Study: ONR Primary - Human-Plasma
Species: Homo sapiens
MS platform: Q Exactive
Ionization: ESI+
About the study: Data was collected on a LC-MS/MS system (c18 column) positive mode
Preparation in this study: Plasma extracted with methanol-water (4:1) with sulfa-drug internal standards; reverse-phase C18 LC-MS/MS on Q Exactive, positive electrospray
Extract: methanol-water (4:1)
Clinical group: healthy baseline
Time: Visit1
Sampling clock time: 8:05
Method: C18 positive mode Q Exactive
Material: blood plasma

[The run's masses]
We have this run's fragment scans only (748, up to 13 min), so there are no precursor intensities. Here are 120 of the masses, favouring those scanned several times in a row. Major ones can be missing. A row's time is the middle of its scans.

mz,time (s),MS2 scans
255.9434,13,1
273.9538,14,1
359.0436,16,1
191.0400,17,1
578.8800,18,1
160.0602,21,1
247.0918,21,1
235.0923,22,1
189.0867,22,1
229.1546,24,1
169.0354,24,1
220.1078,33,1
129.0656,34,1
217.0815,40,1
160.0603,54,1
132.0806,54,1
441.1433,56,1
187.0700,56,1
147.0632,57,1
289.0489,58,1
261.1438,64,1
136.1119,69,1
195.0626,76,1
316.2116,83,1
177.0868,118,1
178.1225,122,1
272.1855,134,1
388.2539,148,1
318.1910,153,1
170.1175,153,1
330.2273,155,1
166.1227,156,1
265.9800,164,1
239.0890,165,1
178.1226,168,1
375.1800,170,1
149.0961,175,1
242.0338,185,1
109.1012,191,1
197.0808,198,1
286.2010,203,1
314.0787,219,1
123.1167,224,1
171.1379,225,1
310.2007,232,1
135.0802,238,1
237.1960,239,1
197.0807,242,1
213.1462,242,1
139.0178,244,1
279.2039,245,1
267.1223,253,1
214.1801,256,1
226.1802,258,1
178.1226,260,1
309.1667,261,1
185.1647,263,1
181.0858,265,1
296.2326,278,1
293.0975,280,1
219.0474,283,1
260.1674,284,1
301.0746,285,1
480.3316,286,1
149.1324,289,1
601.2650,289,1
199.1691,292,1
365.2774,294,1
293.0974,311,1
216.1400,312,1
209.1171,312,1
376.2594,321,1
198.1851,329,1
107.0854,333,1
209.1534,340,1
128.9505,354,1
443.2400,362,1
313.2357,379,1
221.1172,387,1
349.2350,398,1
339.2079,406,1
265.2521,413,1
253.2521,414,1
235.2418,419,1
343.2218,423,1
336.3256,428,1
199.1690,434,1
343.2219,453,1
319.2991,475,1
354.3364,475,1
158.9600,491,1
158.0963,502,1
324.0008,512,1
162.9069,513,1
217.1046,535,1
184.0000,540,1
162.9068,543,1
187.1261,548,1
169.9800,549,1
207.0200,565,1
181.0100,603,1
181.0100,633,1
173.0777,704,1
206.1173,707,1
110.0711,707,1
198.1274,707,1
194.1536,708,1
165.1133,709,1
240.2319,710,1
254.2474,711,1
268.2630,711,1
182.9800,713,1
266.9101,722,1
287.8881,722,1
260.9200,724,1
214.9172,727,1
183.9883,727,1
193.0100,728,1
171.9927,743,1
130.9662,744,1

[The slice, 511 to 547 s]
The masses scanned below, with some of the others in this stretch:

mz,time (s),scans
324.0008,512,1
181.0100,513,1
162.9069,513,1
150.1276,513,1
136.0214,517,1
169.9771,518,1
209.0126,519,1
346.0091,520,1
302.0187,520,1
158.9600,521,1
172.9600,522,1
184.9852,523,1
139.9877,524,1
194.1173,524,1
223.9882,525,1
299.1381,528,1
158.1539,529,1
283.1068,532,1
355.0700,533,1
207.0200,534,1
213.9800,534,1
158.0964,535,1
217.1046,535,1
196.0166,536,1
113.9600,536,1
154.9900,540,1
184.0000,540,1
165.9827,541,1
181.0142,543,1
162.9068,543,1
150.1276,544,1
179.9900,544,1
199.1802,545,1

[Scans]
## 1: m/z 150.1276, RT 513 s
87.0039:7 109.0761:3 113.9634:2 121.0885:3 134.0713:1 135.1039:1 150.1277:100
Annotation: The ion is C10H16N+.

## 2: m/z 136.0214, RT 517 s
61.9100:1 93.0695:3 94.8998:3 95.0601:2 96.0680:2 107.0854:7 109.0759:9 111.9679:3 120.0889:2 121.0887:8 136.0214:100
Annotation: Not annotated.

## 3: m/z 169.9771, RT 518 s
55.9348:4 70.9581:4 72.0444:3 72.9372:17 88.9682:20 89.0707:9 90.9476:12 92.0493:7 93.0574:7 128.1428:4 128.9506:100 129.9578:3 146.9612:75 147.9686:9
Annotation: Reads as inorganic or metal-containing ion.

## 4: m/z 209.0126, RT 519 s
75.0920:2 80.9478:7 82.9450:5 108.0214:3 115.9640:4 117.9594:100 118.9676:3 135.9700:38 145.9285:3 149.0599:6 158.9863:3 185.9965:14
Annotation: Reads as inorganic or metal-containing ion.

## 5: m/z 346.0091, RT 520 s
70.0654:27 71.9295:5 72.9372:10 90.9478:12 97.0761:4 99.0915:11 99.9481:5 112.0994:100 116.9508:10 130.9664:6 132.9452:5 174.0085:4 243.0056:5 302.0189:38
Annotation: Reads as iron adduct ion (FeC10H14N2O8+).

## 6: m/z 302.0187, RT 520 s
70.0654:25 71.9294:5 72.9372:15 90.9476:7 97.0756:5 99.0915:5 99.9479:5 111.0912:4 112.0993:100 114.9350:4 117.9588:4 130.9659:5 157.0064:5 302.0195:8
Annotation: Small ions: 99.0915 C5H11N2+, 97.0756 C5H9N2+, 70.0654 C4H8N+. Commonly read as 70.0654 (proline immonium), though other structures fit.

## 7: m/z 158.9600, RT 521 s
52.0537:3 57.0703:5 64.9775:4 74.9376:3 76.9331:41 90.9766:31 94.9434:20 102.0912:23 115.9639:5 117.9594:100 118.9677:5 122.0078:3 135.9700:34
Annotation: Reads as inorganic or metal-containing ion.

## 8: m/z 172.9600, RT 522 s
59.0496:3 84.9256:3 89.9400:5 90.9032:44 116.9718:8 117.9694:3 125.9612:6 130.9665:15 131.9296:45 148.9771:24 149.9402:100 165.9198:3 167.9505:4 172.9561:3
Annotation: Reads as inorganic or metal-containing ion.

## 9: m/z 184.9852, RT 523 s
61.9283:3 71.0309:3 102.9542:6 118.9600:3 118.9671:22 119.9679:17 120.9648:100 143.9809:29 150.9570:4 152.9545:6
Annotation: Reads as inorganic or metal-containing ion.

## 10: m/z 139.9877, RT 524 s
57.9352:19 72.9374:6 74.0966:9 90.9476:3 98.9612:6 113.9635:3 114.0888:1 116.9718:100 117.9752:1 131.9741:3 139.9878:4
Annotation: Reads as inorganic or metal-containing ion. A better scan would help confirm this.

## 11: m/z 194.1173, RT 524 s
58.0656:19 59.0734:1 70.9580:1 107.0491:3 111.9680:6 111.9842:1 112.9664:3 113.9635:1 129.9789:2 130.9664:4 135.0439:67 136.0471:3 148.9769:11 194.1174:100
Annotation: The ion is C11H16NO2+. A better scan would help confirm this.
Possible structures for C11H16NO2 [M]+ (probability): (4-carboxyphenyl)methyl-trimethylazanium, C[N+](C)(C)Cc1ccc(C(=O)O)cc1 47%; other 53%
Assigned peaks: m/z 58.0656 C3H8N+; m/z 107.0491 C7H7O+ (loss of C4H9NO); m/z 135.0439 C8H7O2+ (loss of C3H9N); m/z 194.1174 precursor

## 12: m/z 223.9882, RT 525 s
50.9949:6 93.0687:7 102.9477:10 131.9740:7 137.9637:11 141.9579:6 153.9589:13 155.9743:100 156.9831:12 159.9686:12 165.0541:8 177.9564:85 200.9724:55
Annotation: Reads as inorganic or metal-containing ion.

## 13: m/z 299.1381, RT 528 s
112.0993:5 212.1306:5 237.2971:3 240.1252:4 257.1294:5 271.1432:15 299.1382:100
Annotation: Best ion formula, uncertain: C17H19N2O3+. A better scan would help confirm this.
Assigned peaks: m/z 212.1306 C14H16N2+•; m/z 240.1252 C15H16N2O+•; m/z 257.1294 C15H17N2O2+ (loss of C2H2O); m/z 271.1432 C16H19N2O2+ (loss of CO); m/z 299.1382 precursor

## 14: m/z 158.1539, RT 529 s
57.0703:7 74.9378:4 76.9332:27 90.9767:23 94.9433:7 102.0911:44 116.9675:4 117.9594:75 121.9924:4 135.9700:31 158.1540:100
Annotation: Ion C9H20NO+, likely [M+H]+ of C9H19NO; structure open.

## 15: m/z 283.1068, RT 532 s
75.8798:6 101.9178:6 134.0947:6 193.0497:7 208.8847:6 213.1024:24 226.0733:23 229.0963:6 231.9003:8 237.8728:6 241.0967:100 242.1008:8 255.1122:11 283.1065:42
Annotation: Best ion formula, uncertain: C16H15N2O3+. A better scan would help confirm this.
Assigned peaks: m/z 213.1024 C13H13N2O+ (loss of C3H2O2); m/z 226.0733 C13H10N2O2+•; m/z 229.0963 C13H13N2O2+ (loss of C3H2O); m/z 241.0967 C14H13N2O2+ (loss of C2H2O); m/z 255.1122 C15H15N2O2+ (loss of CO); m/z 283.1065 precursor

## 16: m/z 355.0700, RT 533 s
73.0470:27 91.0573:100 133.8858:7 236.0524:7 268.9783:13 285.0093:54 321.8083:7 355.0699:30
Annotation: Reads as siloxane background ion.

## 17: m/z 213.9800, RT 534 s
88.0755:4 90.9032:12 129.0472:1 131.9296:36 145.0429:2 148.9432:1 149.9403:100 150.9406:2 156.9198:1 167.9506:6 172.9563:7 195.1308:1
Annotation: Reads as inorganic or metal-containing ion.

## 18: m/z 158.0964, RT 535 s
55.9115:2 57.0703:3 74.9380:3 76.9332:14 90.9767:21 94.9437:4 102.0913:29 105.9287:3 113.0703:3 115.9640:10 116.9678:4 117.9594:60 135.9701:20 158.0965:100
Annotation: Reads as inorganic or metal-containing ion.

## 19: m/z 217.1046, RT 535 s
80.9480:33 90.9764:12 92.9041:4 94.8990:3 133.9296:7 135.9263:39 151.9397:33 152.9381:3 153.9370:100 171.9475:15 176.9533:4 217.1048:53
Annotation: Reads as inorganic or metal-containing ion.

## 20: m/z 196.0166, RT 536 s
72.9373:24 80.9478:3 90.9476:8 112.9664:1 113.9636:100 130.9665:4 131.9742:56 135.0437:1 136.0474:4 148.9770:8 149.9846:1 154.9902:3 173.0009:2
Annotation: Reads as inorganic or metal-containing ion.

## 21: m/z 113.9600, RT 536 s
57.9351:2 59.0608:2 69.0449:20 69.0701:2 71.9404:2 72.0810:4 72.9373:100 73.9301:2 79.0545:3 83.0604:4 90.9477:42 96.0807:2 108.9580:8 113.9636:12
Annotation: Reads as inorganic or metal-containing ion.

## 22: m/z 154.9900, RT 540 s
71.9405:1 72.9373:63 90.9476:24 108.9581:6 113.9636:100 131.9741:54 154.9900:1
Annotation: Reads as inorganic or metal-containing ion.

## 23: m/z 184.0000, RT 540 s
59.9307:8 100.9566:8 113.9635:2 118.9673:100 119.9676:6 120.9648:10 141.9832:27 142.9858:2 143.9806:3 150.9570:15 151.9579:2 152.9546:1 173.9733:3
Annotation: Reads as inorganic or metal-containing ion.

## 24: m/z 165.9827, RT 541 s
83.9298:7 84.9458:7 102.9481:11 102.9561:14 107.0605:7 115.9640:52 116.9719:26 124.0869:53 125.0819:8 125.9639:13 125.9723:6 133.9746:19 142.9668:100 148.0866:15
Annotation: Reads as inorganic or metal-containing ion. A better scan would help confirm this.

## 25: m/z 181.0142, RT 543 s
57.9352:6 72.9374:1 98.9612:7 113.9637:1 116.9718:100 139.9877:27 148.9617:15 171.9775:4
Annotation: Reads as inorganic or metal-containing ion.

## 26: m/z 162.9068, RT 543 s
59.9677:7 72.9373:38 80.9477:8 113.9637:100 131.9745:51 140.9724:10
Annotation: Reads as inorganic or metal-containing ion.

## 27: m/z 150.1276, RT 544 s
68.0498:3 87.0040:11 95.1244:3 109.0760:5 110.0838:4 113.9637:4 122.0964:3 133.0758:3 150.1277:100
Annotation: Best ion formula, uncertain: C10H16N+.

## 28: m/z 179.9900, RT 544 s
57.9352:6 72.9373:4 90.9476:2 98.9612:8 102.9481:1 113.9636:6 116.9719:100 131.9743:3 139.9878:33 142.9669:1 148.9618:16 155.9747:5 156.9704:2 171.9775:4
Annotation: Reads as inorganic or metal-containing ion.

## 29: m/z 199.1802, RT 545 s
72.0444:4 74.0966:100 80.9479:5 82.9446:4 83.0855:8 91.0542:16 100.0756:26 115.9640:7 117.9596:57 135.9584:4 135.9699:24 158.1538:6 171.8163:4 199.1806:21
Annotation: Ion C11H23N2O+, likely [M+H]+ of C11H22N2O; structure open. Class: Organic carbonic acids and derivatives.
Possible structures for C11H22N2O [M+H]+ (probability): 3-cyclohexyl-1,1-diethylurea, CCN(CC)C(=O)NC1CCCCC1 49%; other 51%
Assigned peaks: m/z 74.0966 C4H12N+; m/z 83.0855 C6H11+; m/z 91.0542 C7H7+; m/z 100.0756 C5H10NO+ (loss of C6H13N); m/z 158.1538 C9H20NO+ (loss of C2H3N); m/z 199.1806 precursor

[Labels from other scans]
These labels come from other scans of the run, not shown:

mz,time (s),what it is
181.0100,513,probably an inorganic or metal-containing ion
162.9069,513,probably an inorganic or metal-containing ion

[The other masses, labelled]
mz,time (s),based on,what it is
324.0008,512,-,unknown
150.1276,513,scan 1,probably C10H16N+
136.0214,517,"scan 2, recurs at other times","unknown (perhaps background, or a peak's tail)"
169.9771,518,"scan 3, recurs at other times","probably an inorganic or metal-containing ion (perhaps background, or a peak's tail)"
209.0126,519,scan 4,probably an inorganic or metal-containing ion
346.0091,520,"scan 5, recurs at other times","probably an iron adduct ion (perhaps background, or a peak's tail)"
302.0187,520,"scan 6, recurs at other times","unknown (perhaps background, or a peak's tail)"
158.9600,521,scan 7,probably an inorganic or metal-containing ion
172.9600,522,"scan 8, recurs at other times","probably an inorganic or metal-containing ion (perhaps background, or a peak's tail)"
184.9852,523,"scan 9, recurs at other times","probably an inorganic or metal-containing ion (perhaps background, or a peak's tail)"
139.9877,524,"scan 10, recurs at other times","probably an inorganic or metal-containing ion (perhaps background, or a peak's tail)"
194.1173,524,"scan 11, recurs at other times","probably C11H16NO2+ (perhaps background, or a peak's tail)"
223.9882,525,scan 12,probably an inorganic or metal-containing ion
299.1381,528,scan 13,tentatively C17H19N2O3+
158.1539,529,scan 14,probably C9H19NO [M+H]+
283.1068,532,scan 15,tentatively C16H15N2O3+
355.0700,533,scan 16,probably a siloxane background ion
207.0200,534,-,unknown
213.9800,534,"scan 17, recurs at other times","probably an inorganic or metal-containing ion (perhaps background, or a peak's tail)"
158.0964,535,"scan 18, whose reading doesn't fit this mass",unknown
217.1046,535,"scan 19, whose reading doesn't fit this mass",unknown
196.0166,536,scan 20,probably an inorganic or metal-containing ion
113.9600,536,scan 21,probably an inorganic or metal-containing ion
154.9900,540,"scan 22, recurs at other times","probably an inorganic or metal-containing ion (perhaps background, or a peak's tail)"
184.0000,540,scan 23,probably an inorganic or metal-containing ion
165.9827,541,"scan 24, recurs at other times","probably an inorganic or metal-containing ion (perhaps background, or a peak's tail)"
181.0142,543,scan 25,probably an inorganic or metal-containing ion
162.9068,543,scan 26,probably an inorganic or metal-containing ion
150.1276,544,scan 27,tentatively C10H16N+
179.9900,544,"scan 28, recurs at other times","probably an inorganic or metal-containing ion (perhaps background, or a peak's tail)"
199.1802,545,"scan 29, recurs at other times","probably C11H22N2O [M+H]+ (perhaps background, or a peak's tail)"